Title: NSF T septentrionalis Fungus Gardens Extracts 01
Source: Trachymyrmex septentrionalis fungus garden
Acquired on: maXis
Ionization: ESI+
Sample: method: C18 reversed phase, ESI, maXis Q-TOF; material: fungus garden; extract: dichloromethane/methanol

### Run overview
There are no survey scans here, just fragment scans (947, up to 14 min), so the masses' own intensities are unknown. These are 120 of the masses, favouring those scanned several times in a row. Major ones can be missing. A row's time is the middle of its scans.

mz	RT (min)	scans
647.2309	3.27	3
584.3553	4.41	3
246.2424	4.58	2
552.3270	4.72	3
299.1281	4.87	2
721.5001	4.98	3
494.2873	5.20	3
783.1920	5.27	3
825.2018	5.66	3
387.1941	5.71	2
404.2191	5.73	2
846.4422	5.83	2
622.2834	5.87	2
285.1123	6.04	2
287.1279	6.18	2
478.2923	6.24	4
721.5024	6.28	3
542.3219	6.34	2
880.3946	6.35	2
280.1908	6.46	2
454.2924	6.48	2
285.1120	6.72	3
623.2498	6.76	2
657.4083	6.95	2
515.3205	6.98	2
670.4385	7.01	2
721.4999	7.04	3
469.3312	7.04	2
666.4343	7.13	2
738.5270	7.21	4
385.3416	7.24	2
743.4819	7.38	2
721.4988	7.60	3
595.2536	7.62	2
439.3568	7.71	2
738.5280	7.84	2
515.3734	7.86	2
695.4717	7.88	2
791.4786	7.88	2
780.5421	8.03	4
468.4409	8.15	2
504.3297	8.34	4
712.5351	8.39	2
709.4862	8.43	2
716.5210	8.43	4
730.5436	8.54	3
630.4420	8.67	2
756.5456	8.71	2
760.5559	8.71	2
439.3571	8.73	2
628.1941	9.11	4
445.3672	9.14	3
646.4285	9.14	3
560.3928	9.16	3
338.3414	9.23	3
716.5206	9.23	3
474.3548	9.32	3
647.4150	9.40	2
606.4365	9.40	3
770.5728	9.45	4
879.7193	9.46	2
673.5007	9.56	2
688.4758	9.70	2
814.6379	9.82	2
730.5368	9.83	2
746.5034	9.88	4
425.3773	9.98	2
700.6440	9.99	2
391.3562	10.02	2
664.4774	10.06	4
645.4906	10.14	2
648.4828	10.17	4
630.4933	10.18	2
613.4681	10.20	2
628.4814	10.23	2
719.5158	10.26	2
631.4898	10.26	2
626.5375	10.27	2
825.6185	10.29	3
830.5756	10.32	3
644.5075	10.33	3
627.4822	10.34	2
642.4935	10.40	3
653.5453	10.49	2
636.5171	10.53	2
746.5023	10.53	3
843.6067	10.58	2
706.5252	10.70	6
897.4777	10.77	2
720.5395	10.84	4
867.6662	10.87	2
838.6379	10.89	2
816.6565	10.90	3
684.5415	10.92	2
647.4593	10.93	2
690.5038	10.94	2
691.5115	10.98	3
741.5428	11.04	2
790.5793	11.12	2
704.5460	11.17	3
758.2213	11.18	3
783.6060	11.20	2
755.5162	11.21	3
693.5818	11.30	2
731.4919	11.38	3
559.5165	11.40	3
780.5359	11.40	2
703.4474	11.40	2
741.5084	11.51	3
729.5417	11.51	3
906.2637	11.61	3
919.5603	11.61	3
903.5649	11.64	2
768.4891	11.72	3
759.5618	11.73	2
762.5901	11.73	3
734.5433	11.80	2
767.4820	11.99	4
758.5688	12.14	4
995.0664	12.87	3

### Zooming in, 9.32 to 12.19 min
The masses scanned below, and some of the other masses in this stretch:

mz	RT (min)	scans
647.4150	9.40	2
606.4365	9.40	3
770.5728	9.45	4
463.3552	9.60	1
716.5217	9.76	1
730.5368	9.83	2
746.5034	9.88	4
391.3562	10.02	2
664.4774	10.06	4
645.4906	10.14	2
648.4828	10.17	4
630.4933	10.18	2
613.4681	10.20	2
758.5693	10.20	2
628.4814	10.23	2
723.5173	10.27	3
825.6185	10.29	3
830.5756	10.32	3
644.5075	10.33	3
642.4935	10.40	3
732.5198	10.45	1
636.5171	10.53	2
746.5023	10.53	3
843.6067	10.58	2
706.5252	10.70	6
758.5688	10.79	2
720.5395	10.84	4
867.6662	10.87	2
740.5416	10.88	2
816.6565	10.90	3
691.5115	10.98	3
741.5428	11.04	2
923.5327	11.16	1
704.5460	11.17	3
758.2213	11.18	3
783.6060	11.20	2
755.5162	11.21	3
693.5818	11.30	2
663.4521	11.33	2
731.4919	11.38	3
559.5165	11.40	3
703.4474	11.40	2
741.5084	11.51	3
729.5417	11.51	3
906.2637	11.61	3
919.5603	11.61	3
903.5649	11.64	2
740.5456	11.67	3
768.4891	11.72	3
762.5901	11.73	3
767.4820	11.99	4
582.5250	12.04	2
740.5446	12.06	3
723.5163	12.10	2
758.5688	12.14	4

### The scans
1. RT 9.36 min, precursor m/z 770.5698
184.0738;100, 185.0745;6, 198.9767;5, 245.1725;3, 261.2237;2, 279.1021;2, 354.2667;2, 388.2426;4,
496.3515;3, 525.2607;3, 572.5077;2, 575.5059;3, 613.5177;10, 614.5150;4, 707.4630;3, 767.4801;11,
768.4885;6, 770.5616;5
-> Composition C43H81NO8P+; not identified further. Confidence 0.90. Class: Glycerophospholipids.
Annotated peaks:
  184.0738 C5H15NO4P+
  613.5177 C40H69O4+
  614.5150 C39H68NO4+
  770.5616 precursor

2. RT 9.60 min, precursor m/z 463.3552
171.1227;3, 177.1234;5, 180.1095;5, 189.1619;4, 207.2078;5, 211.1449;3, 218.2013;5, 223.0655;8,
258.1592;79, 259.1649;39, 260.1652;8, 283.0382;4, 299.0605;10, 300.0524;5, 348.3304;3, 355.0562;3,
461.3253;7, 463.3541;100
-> Tentative composition C30H48NaO2+. Another ion of the same compound would help confirm this. Confidence 0.84.
Annotated peaks:
  258.1592 C15H23NaO2+•
  463.3541 precursor

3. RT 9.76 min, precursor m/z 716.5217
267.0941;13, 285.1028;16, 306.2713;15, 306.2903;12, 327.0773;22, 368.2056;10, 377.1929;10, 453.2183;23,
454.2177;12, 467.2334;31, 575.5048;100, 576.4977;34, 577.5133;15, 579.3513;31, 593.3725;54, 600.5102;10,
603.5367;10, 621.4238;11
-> Lipid: PE 34:2 (C39H74NO8P, [M+H]+).
Annotated peaks:
  575.5048 C37H67O4+
  576.4977 C36H66NO4+
  600.5102 C35H71NO4P+

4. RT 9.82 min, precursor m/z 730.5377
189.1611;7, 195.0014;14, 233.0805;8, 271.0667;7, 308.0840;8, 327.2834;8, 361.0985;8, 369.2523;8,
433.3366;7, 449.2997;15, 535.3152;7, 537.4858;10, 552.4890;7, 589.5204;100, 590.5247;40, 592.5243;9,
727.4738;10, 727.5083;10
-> phosphatidylethanolamine; PE 35:2; C40H76NO8P; [M+H]+.
Annotated peaks:
  233.0805 C13H13O4+
  537.4858 C34H65O4+
  589.5204 C38H69O4+

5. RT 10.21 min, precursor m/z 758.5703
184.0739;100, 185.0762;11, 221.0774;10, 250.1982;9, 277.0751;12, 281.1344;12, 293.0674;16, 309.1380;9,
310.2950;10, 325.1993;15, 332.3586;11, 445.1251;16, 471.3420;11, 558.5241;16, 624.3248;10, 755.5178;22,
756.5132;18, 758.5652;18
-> Level 3: PC 34:2 | C42H80NO8P | [M+H]+.
Annotated peaks:
  184.0739 C5H15NO4P+
  325.1993 C18H29O5+
  471.3420 C23H52O7P+
  558.5241 C37H68NO2+
  758.5652 precursor

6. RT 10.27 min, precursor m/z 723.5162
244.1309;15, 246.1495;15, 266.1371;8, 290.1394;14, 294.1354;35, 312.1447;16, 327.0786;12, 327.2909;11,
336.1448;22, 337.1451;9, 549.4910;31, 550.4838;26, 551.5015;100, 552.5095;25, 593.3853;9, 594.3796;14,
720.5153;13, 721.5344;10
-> Tentative composition C38H76O10P+. A better scan would help confirm this.

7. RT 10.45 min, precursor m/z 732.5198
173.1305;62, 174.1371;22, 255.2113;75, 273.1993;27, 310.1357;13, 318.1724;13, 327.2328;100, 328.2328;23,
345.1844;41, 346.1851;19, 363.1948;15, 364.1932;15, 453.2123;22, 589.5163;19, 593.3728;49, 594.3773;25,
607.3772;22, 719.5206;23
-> Composition C46H70NO6+; not identified further. Confidence 0.92. Class: Prenol lipids.
Annotated peaks:
  255.2113 C19H27+
  310.1357 C23H18O+•
  327.2328 C22H31O2+
  345.1844 C24H25O2+
  363.1948 C24H27O3+
  453.2123 C26H31NO6+•
  593.3728 C36H51NO6+•
  594.3773 C36H52NO6+

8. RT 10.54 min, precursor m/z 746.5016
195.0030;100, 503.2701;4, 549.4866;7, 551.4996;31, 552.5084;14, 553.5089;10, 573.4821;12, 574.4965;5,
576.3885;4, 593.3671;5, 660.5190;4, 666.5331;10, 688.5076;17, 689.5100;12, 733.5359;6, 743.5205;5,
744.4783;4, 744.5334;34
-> Tentative composition C38H75NaO10P+.

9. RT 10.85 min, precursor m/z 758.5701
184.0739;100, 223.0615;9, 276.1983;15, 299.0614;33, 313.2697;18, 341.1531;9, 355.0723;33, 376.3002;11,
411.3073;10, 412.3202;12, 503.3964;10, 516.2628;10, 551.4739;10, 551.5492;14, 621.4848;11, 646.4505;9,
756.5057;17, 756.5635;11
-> Level 3: PC 34:2 | C42H80NO8P | [M+H]+.
Annotated peaks:
  184.0739 C5H15NO4P+
  376.3002 C27H38N+
  503.3964 C31H53NO4+•

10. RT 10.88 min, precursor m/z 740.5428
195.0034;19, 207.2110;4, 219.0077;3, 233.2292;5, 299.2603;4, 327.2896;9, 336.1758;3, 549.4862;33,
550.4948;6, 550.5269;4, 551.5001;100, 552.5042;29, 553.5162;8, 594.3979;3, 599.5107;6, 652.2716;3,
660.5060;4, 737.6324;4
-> Lipid: PG 32:0 (C38H75O10P, [M+NH4]+).
Annotated peaks:
  207.2110 C15H27+
  327.2896 C20H39O3+
  549.4862 C35H65O4+
  550.4948 C31H69NO4P+
  553.5162 C35H69O4+

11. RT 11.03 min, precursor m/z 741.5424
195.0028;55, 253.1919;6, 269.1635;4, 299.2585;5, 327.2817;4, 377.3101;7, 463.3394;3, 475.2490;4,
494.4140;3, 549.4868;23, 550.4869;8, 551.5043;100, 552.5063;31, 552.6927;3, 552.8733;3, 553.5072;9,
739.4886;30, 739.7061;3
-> Tentative composition C42H78O8P+. Another ion of the same compound would help confirm this. Confidence 0.73.
Annotated peaks:
  253.1919 C12H30O3P+
  299.2585 C18H35O3+
  549.4868 C35H65O4+
  551.5043 C35H67O4+

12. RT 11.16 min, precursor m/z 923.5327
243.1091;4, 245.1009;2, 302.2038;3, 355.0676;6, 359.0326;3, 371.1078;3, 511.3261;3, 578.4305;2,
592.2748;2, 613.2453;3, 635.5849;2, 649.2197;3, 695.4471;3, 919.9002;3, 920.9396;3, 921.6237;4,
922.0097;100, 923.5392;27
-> Tentative composition C55H72N4NaO7+. Another ion of the same compound would help confirm this. Much of the strong signal is not assigned to this ion.

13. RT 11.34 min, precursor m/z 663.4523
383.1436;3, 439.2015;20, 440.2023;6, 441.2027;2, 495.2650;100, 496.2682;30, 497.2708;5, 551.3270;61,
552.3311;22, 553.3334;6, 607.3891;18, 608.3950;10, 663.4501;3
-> [M+H]+ of Tris(2,4-di-tert-butylphenyl)phosphate (C42H63O4P); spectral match. c1(C(C)(C)C)ccc(OP(=O)(Oc2ccc(C(C)(C)C)cc2C(C)(C)C)Oc2ccc(C(C)(C)C)cc2C(C)(C)C)c(C(C)(C)C)c1. Belongs to Organic acids and derivatives > Organic phosphoric acids and derivatives.
Annotated peaks:
  439.2015 C26H32O4P+
  495.2650 C30H40O4P+
  551.3270 C34H48O4P+
  607.3891 C38H56O4P+
  663.4501 precursor

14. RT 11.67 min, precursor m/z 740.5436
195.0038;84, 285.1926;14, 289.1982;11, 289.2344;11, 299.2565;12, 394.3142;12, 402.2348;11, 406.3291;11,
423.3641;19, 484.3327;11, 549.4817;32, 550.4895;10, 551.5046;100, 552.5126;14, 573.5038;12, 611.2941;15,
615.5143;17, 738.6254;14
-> Level 3: PG 32:0 | C38H75O10P | [M+NH4]+.
Annotated peaks:
  299.2565 C18H35O3+
  394.3142 C20H44NO6+
  551.5046 C35H67O4+

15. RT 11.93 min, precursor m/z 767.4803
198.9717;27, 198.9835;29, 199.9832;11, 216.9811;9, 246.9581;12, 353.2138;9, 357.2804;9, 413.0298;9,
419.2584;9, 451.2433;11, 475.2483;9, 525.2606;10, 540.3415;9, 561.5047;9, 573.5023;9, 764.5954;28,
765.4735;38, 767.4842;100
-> Tentative composition C40H73NaO10P+. A better scan would help confirm this.

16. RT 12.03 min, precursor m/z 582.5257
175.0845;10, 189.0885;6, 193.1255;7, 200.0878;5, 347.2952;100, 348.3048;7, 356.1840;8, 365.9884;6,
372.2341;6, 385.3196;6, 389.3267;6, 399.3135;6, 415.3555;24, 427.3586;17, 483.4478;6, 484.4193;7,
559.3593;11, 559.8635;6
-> Candidate ion formulas, none certain: C39H68NO2+, score 0.30.

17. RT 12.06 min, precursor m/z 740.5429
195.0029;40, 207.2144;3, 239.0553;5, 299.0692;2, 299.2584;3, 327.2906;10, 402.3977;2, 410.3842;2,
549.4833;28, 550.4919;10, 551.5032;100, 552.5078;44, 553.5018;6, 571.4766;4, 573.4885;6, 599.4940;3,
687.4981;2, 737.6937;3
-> Lipid: PG 32:0 (C38H75O10P, [M+NH4]+). Only the total of carbons and double bonds is known.
Annotated peaks:
  239.0553 C11H11O6+
  327.2906 C20H39O3+
  551.5032 C35H67O4+
  573.4885 C37H65O4+

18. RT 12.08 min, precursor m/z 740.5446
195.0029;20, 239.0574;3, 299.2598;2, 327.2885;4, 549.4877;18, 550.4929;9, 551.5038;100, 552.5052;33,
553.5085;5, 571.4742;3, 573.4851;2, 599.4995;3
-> Level 3: PG 32:0 | C38H75O10P | [M+NH4]+.
Annotated peaks:
  549.4877 C35H65O4+
  550.4929 C31H69NO4P+
  551.5038 C35H67O4+

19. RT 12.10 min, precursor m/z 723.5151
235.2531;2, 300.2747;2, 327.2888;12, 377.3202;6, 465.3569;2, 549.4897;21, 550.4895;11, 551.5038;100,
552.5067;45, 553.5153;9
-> Ion C38H76O10P+, likely [M+H]+ of C38H75O10P; structure open. Confidence 0.94. Class: Glycerophospholipids.
Annotated peaks:
  327.2888 C20H39O3+
  377.3202 C28H41+
  549.4897 C35H65O4+
  551.5038 C35H67O4+

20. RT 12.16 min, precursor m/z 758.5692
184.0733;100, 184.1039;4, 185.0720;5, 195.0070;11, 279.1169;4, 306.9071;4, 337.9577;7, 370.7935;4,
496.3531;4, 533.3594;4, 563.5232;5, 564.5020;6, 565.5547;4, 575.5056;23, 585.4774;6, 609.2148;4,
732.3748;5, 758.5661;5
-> [M+H]+ of PC 34:2, C42H80NO8P (rule-based lipid annotation).
Annotated peaks:
  184.0733 C5H15NO4P+
  565.5547 C37H73O3+
  758.5661 precursor

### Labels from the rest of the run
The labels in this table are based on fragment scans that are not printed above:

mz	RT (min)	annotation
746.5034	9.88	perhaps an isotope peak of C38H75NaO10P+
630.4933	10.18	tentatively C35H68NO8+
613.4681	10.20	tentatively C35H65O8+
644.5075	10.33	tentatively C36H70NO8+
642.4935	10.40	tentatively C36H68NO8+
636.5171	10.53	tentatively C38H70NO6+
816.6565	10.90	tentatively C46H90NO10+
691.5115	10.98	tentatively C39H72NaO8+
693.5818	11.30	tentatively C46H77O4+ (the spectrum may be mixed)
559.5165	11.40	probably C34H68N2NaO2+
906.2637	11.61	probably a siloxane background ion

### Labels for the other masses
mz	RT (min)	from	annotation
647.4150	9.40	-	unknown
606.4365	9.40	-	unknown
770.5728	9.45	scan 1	C43H81NO8P+
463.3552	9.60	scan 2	tentatively C30H48NaO2+
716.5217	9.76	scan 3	PE 34:2, C39H74NO8P [M+H]+
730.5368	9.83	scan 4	PE 35:2, C40H76NO8P [M+H]+
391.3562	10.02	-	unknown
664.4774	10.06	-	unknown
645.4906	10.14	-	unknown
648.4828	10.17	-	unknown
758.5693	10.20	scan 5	PC 34:2, C42H80NO8P [M+H]+
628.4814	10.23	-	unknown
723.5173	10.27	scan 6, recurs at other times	tentatively C38H76O10P+ (perhaps background, or a peak's tail)
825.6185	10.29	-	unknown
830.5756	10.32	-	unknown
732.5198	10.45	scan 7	C46H70NO6+
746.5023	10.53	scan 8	perhaps an isotope peak of C38H75NaO10P+
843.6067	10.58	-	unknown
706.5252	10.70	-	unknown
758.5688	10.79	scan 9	PC 34:2, C42H80NO8P [M+H]+
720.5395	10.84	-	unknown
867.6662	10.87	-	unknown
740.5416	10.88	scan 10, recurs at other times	PG 32:0 or its isomer BMP, C38H75O10P [M+NH4]+ (perhaps background, or a peak's tail)
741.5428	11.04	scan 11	tentatively C42H78O8P+
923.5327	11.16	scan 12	tentatively C55H72N4NaO7+ (the spectrum may be mixed)
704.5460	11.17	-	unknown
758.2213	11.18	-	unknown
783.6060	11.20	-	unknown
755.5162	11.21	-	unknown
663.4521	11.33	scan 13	putatively Tris(2,4-di-tert-butylphenyl)phosphate, C42H63O4P [M+H]+, usually a lab contaminant
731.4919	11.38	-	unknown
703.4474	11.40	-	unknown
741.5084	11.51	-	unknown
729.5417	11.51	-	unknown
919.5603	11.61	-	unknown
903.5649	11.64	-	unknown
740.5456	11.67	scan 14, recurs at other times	PG 32:0 or its isomer BMP, C38H75O10P [M+NH4]+ (perhaps background, or a peak's tail)
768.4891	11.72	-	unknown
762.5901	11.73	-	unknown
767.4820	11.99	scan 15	tentatively C40H73NaO10P+
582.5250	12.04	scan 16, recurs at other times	unknown (perhaps background, or a peak's tail)
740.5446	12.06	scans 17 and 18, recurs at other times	PG 32:0 or its isomer BMP, C38H75O10P [M+NH4]+ (perhaps background, or a peak's tail)
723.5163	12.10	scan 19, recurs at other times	probably C38H75O10P [M+H]+ (perhaps background, or a peak's tail)
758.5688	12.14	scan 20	PC 34:2, C42H80NO8P [M+H]+